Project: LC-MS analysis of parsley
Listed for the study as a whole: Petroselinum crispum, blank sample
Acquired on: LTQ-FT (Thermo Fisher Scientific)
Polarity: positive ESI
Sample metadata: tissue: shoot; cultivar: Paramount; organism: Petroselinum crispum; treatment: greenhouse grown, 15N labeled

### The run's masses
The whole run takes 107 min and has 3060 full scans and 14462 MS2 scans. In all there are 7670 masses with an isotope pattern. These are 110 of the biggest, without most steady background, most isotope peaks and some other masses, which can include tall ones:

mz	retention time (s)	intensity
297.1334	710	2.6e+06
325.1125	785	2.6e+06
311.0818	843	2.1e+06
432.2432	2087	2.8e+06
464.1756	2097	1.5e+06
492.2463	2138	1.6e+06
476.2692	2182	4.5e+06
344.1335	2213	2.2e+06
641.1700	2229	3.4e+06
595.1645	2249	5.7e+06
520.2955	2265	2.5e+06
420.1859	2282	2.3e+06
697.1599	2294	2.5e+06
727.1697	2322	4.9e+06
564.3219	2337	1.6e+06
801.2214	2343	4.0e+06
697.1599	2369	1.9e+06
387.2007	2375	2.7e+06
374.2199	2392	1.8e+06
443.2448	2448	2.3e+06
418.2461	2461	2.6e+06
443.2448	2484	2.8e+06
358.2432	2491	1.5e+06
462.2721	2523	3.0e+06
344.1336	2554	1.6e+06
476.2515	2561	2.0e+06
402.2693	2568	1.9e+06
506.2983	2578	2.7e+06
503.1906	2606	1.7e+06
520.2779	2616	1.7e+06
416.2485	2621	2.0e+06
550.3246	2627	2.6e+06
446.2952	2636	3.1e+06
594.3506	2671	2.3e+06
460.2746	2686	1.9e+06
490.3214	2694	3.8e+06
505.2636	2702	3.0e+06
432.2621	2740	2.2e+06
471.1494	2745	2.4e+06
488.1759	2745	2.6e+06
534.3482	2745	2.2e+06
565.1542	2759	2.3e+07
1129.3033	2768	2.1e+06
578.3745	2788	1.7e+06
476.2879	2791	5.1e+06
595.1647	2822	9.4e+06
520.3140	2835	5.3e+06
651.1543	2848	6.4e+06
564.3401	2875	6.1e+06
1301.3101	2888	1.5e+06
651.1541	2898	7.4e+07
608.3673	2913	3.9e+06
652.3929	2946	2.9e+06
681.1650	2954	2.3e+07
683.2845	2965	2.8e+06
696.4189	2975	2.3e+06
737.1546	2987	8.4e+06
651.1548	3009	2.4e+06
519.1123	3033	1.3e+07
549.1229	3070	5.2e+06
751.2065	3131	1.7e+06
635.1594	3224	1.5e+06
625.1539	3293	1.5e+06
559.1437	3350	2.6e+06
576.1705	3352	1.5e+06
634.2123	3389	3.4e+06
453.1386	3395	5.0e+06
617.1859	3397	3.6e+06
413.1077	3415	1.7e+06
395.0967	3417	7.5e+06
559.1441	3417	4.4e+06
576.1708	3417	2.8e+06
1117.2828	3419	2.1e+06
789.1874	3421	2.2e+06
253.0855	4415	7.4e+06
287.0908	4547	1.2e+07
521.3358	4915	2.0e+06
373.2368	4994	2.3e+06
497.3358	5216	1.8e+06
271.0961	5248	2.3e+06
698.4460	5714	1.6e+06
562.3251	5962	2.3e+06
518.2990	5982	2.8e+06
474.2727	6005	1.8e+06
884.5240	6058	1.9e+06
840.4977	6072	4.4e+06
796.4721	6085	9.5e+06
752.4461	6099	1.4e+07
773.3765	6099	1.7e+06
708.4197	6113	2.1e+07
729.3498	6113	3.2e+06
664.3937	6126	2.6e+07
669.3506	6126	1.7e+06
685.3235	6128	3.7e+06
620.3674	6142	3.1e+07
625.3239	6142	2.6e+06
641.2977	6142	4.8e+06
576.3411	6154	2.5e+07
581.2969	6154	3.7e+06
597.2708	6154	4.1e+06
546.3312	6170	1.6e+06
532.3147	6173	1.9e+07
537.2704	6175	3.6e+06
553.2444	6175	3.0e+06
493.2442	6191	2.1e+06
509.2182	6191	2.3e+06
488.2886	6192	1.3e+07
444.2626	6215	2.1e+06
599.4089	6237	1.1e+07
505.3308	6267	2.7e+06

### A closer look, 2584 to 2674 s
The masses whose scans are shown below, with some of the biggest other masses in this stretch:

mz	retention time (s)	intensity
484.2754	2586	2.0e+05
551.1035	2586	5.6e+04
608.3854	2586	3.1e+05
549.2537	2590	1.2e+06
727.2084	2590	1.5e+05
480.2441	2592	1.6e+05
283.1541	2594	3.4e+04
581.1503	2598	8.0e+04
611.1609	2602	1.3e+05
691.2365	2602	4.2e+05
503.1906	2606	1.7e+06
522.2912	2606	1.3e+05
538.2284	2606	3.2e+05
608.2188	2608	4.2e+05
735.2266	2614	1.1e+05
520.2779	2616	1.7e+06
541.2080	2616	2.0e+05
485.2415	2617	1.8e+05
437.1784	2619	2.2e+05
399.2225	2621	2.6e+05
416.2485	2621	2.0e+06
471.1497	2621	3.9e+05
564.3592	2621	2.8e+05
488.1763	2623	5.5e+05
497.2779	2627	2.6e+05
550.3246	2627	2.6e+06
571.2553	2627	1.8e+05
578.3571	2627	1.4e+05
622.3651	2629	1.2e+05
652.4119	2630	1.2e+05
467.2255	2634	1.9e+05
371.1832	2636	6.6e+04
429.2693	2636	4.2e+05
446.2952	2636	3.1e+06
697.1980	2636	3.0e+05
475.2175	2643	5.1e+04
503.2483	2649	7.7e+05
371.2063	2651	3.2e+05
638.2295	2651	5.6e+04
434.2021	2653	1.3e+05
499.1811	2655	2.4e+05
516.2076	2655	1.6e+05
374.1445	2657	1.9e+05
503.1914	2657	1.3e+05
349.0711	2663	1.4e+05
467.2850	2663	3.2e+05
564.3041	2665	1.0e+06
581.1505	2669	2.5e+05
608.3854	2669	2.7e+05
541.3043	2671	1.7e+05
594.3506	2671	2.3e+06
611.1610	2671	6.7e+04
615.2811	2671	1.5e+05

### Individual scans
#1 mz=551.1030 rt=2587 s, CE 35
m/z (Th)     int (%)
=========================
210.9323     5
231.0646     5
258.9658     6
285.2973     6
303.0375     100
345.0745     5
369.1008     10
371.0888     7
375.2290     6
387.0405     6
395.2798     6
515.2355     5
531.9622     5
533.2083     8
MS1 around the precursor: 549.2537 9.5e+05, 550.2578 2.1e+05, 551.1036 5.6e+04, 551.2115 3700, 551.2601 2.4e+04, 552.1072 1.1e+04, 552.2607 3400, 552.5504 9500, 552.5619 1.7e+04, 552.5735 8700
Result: Tentative formulas, best first: C18H24N4O14P+, score 0.25. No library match.

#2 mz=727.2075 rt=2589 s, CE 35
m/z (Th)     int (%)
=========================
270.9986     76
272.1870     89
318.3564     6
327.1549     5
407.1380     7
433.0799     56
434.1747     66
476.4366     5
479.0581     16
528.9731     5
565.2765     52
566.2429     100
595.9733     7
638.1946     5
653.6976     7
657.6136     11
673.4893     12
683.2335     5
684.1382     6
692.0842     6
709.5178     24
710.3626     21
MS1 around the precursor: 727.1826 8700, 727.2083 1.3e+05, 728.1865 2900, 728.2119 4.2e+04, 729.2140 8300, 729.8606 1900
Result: Tentative formulas, best first: C24H43N2O21S+, score 0.12. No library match.

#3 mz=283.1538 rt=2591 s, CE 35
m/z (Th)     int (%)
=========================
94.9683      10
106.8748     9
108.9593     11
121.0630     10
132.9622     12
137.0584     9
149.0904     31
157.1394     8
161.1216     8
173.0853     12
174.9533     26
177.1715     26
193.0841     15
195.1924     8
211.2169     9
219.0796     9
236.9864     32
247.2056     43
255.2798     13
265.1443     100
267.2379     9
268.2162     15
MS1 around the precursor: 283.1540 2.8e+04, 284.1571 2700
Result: Ion formula probably C15H23O5+. Much of the strong signal is not assigned to this ion.

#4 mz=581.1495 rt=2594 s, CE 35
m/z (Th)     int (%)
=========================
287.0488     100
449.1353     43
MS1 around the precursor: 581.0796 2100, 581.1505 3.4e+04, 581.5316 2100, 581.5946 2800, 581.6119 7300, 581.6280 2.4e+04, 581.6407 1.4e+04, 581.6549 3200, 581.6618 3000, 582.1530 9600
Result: Ion formula C26H29O15+; adduct and structure open. Estimated probability 0.94. Class: Flavonoids.
Structure candidates, most likely first: Cyanidine-3-O-sambubioside, OCC1OC(Oc2cc3c(O)cc(O)cc3[o+]c2-c2ccc(O)c(O)c2)C(OC2OCC(O)C(O)C2O)C(O)C1O as [M]+ 36%; O=c1c(OC2OC(CO)C(O)C(OC3OCC(O)C(O)C3O)C2O)c(-c2ccc(O)cc2)oc2cc(O)cc(O)c12 as [M+H]+ 3%; none of these 61%

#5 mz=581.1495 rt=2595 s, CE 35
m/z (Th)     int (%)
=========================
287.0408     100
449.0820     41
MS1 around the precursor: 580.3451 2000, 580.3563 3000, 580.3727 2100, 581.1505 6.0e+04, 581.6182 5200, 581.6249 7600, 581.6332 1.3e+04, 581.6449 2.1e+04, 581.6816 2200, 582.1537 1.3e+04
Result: Ion formula C26H29O15+; adduct and structure open. This scan alone may not settle the call. Estimated probability 0.92.
Peak assignments: 287.0408: C11H11O9+
Structure candidates, most likely first: Cyanidine-3-O-sambubioside, OCC1OC(Oc2cc3c(O)cc(O)cc3[o+]c2-c2ccc(O)c(O)c2)C(OC2OCC(O)C(O)C2O)C(O)C1O as [M]+ 29%; O=c1c(OC2OC(CO)C(O)C(OC3OCC(O)C(O)C3O)C2O)c(-c2ccc(O)cc2)oc2cc(O)cc(O)c12 as [M+H]+ 3%; none of these 68%

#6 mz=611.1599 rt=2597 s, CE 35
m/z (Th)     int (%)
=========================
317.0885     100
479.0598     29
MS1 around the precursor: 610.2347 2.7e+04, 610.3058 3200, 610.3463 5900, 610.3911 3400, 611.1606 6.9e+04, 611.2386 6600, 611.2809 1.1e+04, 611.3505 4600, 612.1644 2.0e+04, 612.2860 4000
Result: Ion formula probably C27H31O16+. This scan alone may not settle the call.

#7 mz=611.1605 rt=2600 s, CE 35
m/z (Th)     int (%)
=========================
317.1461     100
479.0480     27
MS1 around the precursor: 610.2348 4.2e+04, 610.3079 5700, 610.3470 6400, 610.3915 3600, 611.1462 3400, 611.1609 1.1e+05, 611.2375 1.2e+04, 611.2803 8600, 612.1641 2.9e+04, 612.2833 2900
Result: Ion formula probably C27H31O16+. This scan alone may not settle the call.

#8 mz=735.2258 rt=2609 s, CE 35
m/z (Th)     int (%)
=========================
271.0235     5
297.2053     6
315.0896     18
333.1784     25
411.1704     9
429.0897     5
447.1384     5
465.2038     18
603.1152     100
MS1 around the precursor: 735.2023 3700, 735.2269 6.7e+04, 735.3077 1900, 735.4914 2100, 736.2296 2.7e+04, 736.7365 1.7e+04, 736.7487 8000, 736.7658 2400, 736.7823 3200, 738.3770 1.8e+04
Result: Tentative formulas, best first: C33H39N2O17+, score 0.14. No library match.

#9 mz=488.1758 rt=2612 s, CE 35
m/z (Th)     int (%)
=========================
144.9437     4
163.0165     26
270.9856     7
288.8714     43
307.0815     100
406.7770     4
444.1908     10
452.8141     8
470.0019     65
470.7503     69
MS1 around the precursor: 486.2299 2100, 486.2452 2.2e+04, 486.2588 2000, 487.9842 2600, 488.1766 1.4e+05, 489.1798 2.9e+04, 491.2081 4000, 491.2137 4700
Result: Ion formula probably C21H30NO12+. Much of the strong signal is not assigned to this ion.

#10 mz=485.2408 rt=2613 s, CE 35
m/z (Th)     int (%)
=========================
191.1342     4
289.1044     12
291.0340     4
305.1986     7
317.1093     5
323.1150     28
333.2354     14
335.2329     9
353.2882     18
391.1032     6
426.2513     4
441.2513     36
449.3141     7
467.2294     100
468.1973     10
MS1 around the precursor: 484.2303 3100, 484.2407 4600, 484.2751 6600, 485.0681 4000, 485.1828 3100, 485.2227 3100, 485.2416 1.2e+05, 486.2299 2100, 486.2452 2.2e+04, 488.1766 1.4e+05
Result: Precursor loses H2O to 467.2294, CO2 to 441.2513. Formula: undetermined. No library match.

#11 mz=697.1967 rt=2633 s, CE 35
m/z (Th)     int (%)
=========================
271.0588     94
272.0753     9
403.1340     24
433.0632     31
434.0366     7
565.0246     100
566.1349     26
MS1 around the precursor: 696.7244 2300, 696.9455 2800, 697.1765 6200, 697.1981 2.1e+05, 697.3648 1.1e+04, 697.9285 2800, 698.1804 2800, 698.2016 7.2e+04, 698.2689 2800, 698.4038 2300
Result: Ion formula probably C31H37O18+. Much of the strong signal is not assigned to this ion.

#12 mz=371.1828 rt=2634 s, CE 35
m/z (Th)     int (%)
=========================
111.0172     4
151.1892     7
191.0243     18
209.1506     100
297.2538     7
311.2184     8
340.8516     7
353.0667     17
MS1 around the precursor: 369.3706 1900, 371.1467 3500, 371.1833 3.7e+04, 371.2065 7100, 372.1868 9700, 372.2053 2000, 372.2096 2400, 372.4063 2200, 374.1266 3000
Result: Formula: undetermined. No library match.

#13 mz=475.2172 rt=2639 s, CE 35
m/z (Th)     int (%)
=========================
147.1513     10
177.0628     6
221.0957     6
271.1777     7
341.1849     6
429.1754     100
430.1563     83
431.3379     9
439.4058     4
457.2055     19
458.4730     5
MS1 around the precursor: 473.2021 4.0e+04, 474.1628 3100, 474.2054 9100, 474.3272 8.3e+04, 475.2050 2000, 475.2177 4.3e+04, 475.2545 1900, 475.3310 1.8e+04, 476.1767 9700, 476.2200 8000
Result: Precursor loses H2O to 457.2055, C2H6O to 429.1754. Formula: undetermined. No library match.

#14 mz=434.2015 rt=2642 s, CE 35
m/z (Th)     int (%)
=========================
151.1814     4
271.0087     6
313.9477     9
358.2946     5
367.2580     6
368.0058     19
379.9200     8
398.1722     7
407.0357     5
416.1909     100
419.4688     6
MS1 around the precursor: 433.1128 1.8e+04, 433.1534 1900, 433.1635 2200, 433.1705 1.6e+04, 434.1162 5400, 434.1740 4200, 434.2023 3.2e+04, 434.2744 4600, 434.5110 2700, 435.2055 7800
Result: Precursor loses H2O to 416.1909. Tentative formulas, best first: C19H32NO10+, score 0.58. Top candidate: [M+H]+ of C19H31NO10. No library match.

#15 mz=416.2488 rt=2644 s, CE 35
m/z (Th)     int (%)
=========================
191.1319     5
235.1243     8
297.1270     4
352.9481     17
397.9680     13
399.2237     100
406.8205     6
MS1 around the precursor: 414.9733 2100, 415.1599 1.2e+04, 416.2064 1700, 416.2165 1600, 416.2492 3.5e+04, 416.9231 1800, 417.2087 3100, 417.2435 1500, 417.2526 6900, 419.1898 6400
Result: Precursor loses NH3 to 399.2237. Tentative formulas, best first: C24H32F2N3O+, score 0.13. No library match.

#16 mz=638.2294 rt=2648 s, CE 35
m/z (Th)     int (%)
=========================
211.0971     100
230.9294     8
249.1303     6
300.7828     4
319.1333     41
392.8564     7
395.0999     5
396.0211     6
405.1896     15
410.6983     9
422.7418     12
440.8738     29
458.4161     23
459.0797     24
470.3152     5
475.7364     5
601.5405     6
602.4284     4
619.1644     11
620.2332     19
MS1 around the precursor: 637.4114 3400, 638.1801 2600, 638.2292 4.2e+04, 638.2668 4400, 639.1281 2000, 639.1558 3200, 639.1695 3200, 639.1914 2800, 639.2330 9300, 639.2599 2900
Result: Ion formula probably C26H40NO17+. Estimated probability 0.78.
Peak assignments: 211.0971: C11H15O4+; 319.1333: C21H19O3+; 405.1896: C22H29O7+

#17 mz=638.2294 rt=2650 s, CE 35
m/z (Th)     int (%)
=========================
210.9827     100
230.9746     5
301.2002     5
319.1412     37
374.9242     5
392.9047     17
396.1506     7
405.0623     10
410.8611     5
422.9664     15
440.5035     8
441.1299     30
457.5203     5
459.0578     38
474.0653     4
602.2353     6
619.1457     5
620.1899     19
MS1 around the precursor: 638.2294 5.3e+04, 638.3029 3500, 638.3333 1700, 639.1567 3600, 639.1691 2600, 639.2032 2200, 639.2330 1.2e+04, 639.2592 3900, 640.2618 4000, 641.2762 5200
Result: Ion formula probably C26H40NO17+. This scan alone may not settle the call. Much of the strong signal is not assigned to this ion.

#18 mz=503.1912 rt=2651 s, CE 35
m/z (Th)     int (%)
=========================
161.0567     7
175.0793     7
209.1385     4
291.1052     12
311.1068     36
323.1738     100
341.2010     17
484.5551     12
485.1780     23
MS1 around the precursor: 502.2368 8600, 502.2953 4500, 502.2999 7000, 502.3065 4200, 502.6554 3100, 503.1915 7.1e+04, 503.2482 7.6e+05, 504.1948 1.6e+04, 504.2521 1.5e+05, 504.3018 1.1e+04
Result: Tentative formulas, best first: C25H26F3N4O4+, score 0.12. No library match. The spectrum may be mixed.

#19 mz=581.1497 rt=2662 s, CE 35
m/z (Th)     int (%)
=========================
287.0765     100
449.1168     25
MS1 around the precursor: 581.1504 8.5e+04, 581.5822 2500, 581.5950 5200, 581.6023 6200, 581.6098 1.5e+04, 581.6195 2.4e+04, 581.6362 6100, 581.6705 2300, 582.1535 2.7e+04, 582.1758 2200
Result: Ion formula probably C26H29O15+. Estimated probability 0.85.
Peak assignments: 287.0765: C12H15O8+

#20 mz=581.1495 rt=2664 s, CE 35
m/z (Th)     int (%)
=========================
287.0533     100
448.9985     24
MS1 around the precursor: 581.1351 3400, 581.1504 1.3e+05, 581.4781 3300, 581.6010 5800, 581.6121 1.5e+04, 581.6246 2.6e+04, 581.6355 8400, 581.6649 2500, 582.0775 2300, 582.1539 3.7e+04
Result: Ion formula probably C26H29O15+. This scan alone may not settle the call.

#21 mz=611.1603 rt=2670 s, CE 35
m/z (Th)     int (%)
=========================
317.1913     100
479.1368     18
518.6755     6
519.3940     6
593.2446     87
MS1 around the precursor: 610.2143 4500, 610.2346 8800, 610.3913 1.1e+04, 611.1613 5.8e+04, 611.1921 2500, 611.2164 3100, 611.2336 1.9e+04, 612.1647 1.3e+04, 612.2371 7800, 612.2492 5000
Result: Ion formula probably C27H31O16+. This scan alone may not settle the call.

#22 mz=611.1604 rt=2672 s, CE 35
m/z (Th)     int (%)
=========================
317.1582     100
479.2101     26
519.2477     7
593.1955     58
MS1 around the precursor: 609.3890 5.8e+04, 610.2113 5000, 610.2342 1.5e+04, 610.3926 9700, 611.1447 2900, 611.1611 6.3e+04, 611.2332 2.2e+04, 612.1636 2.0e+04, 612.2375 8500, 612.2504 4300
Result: Ion formula probably C27H31O16+. Estimated probability 0.89. Class: Flavonoids.
Peak assignments: 317.1582: C15H25O7+

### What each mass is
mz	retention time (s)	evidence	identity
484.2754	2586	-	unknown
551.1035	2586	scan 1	unknown
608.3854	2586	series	likely an ethoxylated polymer, one of a series with steps of C2H4O
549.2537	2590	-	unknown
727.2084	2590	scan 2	unknown
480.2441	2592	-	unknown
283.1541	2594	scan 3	tentatively C15H23O5+ (the spectrum may be mixed)
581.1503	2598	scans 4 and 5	C26H29O15+
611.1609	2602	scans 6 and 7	tentatively C27H31O16+
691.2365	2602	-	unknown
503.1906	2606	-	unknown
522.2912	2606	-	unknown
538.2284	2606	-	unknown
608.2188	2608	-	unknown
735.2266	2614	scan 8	unknown
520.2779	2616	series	likely an ethoxylated polymer, one of a series with steps of C2H4O
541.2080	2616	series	likely an ethoxylated polymer, one of a series with steps of C2H4O
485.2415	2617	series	likely an ethoxylated polymer, one of a series with steps of C2H4O
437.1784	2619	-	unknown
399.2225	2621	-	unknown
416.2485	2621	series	likely an ethoxylated polymer, one of a series with steps of C2H4O
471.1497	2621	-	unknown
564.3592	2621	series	likely an ethoxylated polymer, one of a series with steps of C2H4O
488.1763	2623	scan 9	tentatively C21H30NO12+ (the spectrum may be mixed)
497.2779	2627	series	likely an ethoxylated polymer, one of a series with steps of C2H4O
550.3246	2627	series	likely an ethoxylated polymer, one of a series with steps of C2H4O
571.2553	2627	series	likely an ethoxylated polymer, one of a series with steps of C2H4O
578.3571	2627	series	likely an ethoxylated polymer, one of a series with steps of C2H4O
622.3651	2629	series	likely an ethoxylated polymer, one of a series with steps of C2H4O
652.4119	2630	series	likely an ethoxylated polymer, one of a series with steps of C2H4O
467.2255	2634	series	likely an ethoxylated polymer, one of a series with steps of C2H4O
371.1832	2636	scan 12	unknown
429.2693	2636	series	likely an ethoxylated polymer, one of a series with steps of C2H4O
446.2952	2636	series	likely an ethoxylated polymer, one of a series with steps of C2H4O
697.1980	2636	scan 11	tentatively C31H37O18+ (the spectrum may be mixed)
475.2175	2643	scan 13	unknown
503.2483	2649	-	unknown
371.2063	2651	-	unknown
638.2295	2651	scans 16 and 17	tentatively C26H40NO17+
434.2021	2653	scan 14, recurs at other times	unknown (perhaps background, or a peak's tail)
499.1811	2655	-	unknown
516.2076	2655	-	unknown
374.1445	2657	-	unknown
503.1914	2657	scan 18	unknown
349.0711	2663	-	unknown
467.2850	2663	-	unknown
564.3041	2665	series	likely an ethoxylated polymer, one of a series with steps of C2H4O
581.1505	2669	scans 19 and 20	tentatively C26H29O15+
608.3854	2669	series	likely an ethoxylated polymer, one of a series with steps of C2H4O
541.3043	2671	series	likely an ethoxylated polymer, one of a series with steps of C2H4O
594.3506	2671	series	likely an ethoxylated polymer, one of a series with steps of C2H4O
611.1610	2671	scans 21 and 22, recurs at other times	tentatively C27H31O16+ (perhaps background, or a peak's tail)
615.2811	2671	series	likely an ethoxylated polymer, one of a series with steps of C2H4O